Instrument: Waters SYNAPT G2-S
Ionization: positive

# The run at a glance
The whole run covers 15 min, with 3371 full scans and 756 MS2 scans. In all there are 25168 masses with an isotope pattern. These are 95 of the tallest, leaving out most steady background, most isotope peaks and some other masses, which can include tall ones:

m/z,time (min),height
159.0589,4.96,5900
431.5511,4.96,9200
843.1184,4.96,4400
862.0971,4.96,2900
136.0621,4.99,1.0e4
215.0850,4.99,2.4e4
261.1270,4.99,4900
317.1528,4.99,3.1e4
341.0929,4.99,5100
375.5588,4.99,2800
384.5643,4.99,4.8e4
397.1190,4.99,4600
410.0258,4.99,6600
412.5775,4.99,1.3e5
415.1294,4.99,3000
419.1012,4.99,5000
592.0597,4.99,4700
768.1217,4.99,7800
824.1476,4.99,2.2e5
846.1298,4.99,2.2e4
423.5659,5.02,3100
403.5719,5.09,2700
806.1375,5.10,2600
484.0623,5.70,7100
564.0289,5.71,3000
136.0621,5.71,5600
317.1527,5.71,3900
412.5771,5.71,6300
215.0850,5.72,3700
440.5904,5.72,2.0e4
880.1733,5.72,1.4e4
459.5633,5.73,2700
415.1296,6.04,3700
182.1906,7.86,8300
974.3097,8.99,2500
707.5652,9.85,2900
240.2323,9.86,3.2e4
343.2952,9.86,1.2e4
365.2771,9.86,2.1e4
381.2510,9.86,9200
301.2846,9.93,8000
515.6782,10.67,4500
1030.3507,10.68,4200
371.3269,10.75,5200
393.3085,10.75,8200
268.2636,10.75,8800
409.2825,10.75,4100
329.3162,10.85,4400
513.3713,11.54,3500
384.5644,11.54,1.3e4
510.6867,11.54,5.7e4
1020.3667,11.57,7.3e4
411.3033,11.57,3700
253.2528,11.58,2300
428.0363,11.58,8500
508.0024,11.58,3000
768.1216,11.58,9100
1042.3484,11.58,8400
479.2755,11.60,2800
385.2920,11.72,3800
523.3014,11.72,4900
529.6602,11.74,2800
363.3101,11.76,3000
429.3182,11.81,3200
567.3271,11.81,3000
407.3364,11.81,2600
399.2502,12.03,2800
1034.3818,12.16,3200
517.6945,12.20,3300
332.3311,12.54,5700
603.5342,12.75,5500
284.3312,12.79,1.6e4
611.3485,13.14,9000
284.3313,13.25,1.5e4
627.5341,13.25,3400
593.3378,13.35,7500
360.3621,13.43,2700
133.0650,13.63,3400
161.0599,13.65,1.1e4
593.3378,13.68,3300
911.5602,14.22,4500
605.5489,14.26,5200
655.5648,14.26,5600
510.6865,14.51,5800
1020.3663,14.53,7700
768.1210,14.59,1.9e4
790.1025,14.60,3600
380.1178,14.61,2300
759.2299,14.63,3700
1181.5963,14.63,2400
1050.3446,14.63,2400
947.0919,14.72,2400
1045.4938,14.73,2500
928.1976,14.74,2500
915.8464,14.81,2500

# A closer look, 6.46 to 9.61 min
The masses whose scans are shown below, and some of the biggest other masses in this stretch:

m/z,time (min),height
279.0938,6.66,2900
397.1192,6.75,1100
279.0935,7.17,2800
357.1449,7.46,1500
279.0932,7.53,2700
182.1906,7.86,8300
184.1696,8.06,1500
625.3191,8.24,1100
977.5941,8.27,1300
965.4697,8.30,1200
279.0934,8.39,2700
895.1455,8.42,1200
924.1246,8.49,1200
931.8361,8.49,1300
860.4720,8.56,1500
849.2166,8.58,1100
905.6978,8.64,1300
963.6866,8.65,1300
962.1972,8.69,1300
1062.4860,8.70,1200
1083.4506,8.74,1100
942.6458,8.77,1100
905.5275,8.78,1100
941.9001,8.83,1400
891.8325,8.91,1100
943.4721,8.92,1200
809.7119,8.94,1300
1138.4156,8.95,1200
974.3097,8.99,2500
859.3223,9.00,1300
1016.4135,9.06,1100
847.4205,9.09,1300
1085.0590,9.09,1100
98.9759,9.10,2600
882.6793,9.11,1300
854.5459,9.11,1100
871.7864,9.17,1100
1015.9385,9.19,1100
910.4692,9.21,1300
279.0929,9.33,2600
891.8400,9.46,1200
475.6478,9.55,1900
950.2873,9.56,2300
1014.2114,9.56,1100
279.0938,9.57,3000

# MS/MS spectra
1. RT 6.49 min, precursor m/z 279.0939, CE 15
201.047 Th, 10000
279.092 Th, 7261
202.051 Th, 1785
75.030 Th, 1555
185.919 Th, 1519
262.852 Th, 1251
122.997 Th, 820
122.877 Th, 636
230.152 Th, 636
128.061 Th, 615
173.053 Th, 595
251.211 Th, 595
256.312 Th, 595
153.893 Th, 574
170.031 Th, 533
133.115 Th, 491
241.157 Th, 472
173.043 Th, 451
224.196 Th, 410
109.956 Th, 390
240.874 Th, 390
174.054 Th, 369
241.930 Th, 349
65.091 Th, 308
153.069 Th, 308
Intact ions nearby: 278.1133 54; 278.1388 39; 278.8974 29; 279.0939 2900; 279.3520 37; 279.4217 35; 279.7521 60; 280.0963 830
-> Best structure, with high confidence: Triphenylphosphine oxide, O=P(c1ccccc1)(c1ccccc1)c1ccccc1 (C18H15OP, [M+H]+). Likely class: Benzene and substituted derivatives.
Chance of each structure for C18H15OP [M+H]+: Triphenylphosphine oxide, O=P(c1ccccc1)(c1ccccc1)c1ccccc1 0.95 | not listed 0.05
Assigned peaks: m/z 279.092 C18H16OP+ (precursor) | m/z 201.047 C12H10OP+

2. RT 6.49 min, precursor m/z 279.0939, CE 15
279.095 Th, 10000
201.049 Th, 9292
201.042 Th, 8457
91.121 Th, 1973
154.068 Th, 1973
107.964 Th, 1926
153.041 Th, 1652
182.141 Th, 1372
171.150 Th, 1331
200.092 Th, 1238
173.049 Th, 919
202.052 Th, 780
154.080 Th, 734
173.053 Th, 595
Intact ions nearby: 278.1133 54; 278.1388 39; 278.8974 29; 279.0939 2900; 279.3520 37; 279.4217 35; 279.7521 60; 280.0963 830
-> Ion formula probably C18H16OP+. Some main peaks are unassigned, so the spectrum may be mixed.

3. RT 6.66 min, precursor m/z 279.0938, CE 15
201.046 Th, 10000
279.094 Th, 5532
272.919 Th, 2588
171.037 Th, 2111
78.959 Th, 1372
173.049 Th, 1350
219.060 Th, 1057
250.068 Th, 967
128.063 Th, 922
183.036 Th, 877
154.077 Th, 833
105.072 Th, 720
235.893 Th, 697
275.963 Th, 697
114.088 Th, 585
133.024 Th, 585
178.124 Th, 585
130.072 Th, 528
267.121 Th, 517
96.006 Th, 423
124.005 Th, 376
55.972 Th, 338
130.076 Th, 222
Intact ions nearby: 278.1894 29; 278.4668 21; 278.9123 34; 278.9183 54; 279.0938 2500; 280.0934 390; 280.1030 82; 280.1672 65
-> Best structure, with high confidence: Triphenylphosphine oxide, O=P(c1ccccc1)(c1ccccc1)c1ccccc1 (C18H15OP, [M+H]+). Likely class: Benzene and substituted derivatives.
Chance of each structure for C18H15OP [M+H]+: Triphenylphosphine oxide, O=P(c1ccccc1)(c1ccccc1)c1ccccc1 0.95 | not listed 0.05
Assigned peaks: m/z 279.094 C18H16OP+ (precursor) | m/z 201.046 C12H10OP+

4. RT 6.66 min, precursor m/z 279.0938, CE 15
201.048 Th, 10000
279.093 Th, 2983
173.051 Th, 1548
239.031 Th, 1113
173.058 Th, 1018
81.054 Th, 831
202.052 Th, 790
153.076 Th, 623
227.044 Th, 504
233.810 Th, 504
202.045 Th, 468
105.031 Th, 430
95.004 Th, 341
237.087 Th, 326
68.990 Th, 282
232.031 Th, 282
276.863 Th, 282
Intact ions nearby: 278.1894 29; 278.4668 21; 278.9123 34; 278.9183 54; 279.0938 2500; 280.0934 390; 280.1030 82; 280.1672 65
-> [M+H]+ of C18H15OP; best candidate, uncertain: Triphenylphosphine oxide, O=P(c1ccccc1)(c1ccccc1)c1ccccc1. Likely class: Benzene and substituted derivatives.
Chance of each structure for C18H15OP [M+H]+: Triphenylphosphine oxide, O=P(c1ccccc1)(c1ccccc1)c1ccccc1 0.70 | not listed 0.30
Assigned peaks: m/z 279.093 C18H16OP+ (precursor) | m/z 201.048 C12H10OP+

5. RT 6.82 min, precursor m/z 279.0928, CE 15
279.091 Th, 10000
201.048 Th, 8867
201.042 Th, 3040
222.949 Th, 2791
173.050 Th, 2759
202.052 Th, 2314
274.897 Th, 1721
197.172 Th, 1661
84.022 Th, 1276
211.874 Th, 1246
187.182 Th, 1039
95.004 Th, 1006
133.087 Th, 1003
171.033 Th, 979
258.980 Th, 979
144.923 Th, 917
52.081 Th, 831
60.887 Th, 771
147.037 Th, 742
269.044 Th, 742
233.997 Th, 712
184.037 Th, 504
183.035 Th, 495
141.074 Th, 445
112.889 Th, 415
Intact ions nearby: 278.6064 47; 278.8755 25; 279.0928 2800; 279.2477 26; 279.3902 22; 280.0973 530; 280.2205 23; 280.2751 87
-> Ion formula probably C18H16OP+.

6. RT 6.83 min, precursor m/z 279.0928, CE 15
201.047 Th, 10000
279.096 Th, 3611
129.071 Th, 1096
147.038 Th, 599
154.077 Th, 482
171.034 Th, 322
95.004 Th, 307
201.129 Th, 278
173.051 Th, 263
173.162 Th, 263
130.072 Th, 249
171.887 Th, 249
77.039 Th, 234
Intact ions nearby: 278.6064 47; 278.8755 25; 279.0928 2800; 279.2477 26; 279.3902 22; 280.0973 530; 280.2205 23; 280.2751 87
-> [M+H]+ of C18H15OP, probably Triphenylphosphine oxide, O=P(c1ccccc1)(c1ccccc1)c1ccccc1. Likely class: Benzene and substituted derivatives.
Chance of each structure for C18H15OP [M+H]+: Triphenylphosphine oxide, O=P(c1ccccc1)(c1ccccc1)c1ccccc1 0.80 | (3-diphenylphosphanylcyclopenta-2,4-dien-1-ylidene)methanol, OC=C1C=CC(P(c2ccccc2)c2ccccc2)=C1 0.06 | not listed 0.14
Assigned peaks: m/z 201.047 C12H10OP+

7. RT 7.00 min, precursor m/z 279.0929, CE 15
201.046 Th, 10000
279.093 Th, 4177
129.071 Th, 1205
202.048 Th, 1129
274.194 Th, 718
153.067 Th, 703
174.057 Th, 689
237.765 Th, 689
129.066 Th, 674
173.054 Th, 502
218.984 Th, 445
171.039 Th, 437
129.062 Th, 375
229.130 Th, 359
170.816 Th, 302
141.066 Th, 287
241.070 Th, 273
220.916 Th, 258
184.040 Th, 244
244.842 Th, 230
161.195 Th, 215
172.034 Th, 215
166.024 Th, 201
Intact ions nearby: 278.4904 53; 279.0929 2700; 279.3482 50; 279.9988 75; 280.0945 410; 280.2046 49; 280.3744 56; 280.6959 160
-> Best structure, with high confidence: Triphenylphosphine oxide, O=P(c1ccccc1)(c1ccccc1)c1ccccc1 (C18H15OP, [M+H]+). Likely class: Benzene and substituted derivatives.
Chance of each structure for C18H15OP [M+H]+: Triphenylphosphine oxide, O=P(c1ccccc1)(c1ccccc1)c1ccccc1 0.95 | not listed 0.05
Assigned peaks: m/z 279.093 C18H16OP+ (precursor) | m/z 201.046 C12H10OP+

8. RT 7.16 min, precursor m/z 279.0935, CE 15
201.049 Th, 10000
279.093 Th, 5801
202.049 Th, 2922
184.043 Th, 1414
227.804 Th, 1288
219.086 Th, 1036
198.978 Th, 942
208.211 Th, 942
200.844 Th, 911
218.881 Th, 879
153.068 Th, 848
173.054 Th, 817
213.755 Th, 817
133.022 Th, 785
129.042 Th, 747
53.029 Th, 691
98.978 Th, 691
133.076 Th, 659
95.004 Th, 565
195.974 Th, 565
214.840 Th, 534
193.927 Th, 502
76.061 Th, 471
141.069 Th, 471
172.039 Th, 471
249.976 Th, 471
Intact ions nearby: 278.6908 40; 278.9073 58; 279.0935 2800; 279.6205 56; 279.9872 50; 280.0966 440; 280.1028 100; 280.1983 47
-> Composition C18H16OP+; not identified further. Some main peaks are unassigned, so the spectrum may be mixed.

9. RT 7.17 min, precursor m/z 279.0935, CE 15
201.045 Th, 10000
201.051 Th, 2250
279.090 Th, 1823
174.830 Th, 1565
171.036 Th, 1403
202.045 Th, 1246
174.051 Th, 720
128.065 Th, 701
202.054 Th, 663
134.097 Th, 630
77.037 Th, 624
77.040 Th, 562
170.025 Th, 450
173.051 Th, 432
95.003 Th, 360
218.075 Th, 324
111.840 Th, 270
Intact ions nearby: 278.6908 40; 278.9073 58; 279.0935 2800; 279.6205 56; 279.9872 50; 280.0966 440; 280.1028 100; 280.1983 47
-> [M+H]+ of C18H15OP; best candidate, uncertain: Triphenylphosphine oxide, O=P(c1ccccc1)(c1ccccc1)c1ccccc1. Likely class: Benzene and substituted derivatives.
Chance of each structure for C18H15OP [M+H]+: Triphenylphosphine oxide, O=P(c1ccccc1)(c1ccccc1)c1ccccc1 0.69 | not listed 0.31
Assigned peaks: m/z 279.090 C18H16OP+ (precursor) | m/z 201.045 C12H10OP+

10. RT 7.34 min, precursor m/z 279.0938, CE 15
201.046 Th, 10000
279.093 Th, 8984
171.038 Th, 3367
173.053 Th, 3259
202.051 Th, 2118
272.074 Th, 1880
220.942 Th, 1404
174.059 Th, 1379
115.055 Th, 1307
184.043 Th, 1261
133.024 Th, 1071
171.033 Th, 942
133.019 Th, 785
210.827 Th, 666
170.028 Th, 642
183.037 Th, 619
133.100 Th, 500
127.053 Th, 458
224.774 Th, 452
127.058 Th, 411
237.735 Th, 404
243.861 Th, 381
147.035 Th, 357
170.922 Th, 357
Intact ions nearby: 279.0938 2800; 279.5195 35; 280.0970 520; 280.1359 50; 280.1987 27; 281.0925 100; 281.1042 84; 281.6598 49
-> Best structure, with high confidence: Triphenylphosphine oxide, O=P(c1ccccc1)(c1ccccc1)c1ccccc1 (C18H15OP, [M+H]+).

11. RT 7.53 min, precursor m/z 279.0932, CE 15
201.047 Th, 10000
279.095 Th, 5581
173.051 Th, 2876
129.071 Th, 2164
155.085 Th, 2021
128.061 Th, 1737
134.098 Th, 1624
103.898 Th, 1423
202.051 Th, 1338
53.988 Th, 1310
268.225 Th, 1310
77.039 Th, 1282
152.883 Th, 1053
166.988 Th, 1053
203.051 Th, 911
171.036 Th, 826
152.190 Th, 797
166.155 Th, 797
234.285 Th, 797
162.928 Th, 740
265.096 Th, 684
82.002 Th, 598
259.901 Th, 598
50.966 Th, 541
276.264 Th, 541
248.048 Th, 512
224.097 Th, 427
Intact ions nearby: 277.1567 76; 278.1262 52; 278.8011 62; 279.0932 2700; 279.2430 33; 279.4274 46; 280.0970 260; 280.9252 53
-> [M+H]+ of C18H15OP; best candidate, uncertain: Triphenylphosphine oxide, O=P(c1ccccc1)(c1ccccc1)c1ccccc1.

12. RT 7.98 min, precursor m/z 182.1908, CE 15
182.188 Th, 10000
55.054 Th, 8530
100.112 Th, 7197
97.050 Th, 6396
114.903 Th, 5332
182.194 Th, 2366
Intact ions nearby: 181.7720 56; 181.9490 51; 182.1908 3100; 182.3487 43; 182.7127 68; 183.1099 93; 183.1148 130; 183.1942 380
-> Composition C12H24N+; not identified further.
Assigned peaks: m/z 182.188 C12H24N+ (precursor) | m/z 100.112 C6H14N+ | m/z 55.054 C4H7+

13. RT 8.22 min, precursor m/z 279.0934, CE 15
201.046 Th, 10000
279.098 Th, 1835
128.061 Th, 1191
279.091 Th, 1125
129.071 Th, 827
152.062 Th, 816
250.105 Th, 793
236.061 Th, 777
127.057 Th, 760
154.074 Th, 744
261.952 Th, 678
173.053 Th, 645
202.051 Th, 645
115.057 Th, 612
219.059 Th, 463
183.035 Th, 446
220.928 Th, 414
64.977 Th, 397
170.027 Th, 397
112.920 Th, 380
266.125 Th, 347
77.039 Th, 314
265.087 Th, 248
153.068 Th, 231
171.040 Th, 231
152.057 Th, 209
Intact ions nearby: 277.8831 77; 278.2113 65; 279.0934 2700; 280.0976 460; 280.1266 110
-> Best structure, with high confidence: Triphenylphosphine oxide, O=P(c1ccccc1)(c1ccccc1)c1ccccc1 (C18H15OP, [M+H]+). Likely class: Benzene and substituted derivatives.
Chance of each structure for C18H15OP [M+H]+: Triphenylphosphine oxide, O=P(c1ccccc1)(c1ccccc1)c1ccccc1 0.95 | not listed 0.05
Assigned peaks: m/z 279.091 C18H16OP+ (precursor) | m/z 201.046 C12H10OP+

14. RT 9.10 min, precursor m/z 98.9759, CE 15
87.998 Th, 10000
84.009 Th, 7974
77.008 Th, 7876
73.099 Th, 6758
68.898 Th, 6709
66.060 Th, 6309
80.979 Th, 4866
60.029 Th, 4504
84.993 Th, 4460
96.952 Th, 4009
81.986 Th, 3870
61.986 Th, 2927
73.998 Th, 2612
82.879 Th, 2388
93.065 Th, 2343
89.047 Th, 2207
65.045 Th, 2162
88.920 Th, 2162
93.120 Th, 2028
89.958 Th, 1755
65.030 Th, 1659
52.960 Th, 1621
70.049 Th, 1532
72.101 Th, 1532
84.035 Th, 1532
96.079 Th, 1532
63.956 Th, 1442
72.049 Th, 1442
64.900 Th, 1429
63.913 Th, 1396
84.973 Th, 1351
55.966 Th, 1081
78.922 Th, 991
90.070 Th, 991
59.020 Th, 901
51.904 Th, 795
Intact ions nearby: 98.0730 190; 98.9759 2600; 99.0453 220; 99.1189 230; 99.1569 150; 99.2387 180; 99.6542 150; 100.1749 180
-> Not annotated. The spectrum may be mixed.

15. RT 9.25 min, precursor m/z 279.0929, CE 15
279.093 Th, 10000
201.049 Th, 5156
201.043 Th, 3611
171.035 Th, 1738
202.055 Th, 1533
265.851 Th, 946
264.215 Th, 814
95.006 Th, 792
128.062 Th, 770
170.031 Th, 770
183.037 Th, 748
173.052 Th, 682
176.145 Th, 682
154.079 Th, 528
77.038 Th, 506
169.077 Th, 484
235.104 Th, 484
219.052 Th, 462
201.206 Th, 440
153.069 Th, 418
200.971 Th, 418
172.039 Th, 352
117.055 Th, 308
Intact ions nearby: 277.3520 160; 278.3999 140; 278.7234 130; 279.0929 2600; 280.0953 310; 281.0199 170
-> Composition C18H16OP+; not identified further.

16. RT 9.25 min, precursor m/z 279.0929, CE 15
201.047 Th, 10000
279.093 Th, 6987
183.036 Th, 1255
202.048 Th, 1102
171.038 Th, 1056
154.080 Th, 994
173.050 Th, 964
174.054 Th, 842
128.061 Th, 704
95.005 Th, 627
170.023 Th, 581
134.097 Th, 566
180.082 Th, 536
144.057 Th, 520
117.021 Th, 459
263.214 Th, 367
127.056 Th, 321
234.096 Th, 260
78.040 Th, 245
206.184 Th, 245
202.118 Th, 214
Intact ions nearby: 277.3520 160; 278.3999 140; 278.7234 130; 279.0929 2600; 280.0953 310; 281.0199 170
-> [M+H]+ of C18H15OP, probably Triphenylphosphine oxide, O=P(c1ccccc1)(c1ccccc1)c1ccccc1. Likely class: Benzene and substituted derivatives. This scan alone may not settle the call.
Chance of each structure for C18H15OP [M+H]+: Triphenylphosphine oxide, O=P(c1ccccc1)(c1ccccc1)c1ccccc1 0.88 | not listed 0.12
Assigned peaks: m/z 279.093 C18H16OP+ (precursor) | m/z 201.047 C12H10OP+

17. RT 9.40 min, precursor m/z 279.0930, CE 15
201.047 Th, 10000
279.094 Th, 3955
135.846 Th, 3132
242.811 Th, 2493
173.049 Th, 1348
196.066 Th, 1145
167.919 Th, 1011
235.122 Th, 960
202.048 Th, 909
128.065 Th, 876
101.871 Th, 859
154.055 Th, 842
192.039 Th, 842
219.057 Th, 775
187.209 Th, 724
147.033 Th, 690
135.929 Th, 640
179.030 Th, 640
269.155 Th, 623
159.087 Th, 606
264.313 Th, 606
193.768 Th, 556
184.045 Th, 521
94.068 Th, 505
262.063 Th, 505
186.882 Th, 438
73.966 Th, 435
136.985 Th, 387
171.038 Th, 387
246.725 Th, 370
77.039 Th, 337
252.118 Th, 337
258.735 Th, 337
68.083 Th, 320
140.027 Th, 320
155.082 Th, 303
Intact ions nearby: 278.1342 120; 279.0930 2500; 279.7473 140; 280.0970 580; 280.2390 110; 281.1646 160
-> [M+H]+ of C18H15OP; best candidate, uncertain: Triphenylphosphine oxide, O=P(c1ccccc1)(c1ccccc1)c1ccccc1. Likely class: Benzene and substituted derivatives.
Chance of each structure for C18H15OP [M+H]+: Triphenylphosphine oxide, O=P(c1ccccc1)(c1ccccc1)c1ccccc1 0.61 | not listed 0.39
Assigned peaks: m/z 279.094 C18H16OP+ (precursor) | m/z 201.047 C12H10OP+

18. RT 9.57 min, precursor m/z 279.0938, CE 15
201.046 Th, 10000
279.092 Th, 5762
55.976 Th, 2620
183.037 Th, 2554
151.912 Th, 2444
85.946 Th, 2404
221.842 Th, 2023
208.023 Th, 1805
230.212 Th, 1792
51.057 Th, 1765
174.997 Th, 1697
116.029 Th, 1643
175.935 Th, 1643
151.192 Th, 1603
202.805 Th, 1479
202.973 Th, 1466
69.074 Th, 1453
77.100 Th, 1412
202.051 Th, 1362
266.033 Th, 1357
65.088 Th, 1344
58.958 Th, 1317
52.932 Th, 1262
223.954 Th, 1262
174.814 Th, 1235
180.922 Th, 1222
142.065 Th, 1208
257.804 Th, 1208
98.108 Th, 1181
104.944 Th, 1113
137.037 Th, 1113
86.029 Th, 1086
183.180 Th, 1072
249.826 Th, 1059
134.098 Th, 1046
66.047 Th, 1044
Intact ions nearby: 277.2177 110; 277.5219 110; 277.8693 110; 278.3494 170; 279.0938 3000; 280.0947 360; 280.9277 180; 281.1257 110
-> [M+H]+ of C18H15OP; best candidate, uncertain: Triphenylphosphine oxide, O=P(c1ccccc1)(c1ccccc1)c1ccccc1. Some main peaks are unassigned, so the spectrum may be mixed.

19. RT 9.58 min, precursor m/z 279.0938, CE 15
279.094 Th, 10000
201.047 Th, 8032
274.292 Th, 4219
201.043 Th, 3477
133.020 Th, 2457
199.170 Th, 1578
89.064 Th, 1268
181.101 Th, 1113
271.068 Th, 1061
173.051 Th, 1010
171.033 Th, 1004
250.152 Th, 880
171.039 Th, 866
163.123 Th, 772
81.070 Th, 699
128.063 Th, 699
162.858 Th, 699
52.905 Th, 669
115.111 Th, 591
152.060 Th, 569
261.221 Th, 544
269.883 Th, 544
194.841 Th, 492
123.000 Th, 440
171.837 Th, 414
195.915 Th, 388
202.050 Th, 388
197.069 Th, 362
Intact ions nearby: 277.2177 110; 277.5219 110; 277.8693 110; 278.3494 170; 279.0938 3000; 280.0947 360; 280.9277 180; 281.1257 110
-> [M+H]+ of C18H15OP; best candidate, uncertain: Triphenylphosphine oxide, O=P(c1ccccc1)(c1ccccc1)c1ccccc1.
Chance of each structure for C18H15OP [M+H]+: Triphenylphosphine oxide, O=P(c1ccccc1)(c1ccccc1)c1ccccc1 0.61 | 2-diphenylphosphanylphenol, Oc1ccccc1P(c1ccccc1)c1ccccc1 0.09 | 4-diphenylphosphanylphenol, Oc1ccc(P(c2ccccc2)c2ccccc2)cc1 0.03 | not listed 0.27
Assigned peaks: m/z 279.094 C18H16OP+ (precursor) | m/z 201.047 C12H10OP+ | m/z 201.043 C12H10OP+ | m/z 123.000 C6H4OP+

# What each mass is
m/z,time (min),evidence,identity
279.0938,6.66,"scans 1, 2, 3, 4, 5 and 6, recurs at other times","Triphenylphosphine oxide, C18H15OP [M+H]+, usually a lab contaminant (perhaps background, or a peak's tail)"
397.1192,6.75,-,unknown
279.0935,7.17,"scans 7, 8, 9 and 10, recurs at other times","Triphenylphosphine oxide, C18H15OP [M+H]+, usually a lab contaminant (perhaps background, or a peak's tail)"
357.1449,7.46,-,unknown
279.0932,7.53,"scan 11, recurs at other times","tentatively Triphenylphosphine oxide, C18H15OP [M+H]+, usually a lab contaminant (perhaps background, or a peak's tail)"
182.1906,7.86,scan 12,C12H24N+
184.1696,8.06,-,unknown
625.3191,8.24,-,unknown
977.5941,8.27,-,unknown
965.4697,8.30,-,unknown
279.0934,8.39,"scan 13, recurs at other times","Triphenylphosphine oxide, C18H15OP [M+H]+, usually a lab contaminant (perhaps background, or a peak's tail)"
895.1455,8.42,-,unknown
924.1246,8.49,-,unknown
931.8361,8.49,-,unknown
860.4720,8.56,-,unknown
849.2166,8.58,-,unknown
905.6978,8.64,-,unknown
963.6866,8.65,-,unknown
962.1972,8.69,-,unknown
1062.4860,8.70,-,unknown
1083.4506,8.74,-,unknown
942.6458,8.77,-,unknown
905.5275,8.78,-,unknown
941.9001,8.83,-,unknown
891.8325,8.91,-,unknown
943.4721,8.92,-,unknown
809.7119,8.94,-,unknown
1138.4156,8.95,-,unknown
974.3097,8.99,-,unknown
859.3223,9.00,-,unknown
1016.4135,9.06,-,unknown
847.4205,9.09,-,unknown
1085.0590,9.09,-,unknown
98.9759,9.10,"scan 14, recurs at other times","unknown (perhaps background, or a peak's tail)"
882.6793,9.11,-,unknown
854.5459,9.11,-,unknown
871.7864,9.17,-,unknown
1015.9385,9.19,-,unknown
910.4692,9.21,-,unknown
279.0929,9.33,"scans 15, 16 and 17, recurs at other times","likely Triphenylphosphine oxide, C18H15OP [M+H]+, usually a lab contaminant (perhaps background, or a peak's tail)"
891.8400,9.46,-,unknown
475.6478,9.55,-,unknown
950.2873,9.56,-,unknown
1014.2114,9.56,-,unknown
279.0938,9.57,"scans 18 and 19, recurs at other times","tentatively Triphenylphosphine oxide, C18H15OP [M+H]+ (the spectrum may be mixed), usually a lab contaminant (perhaps background, or a peak's tail)"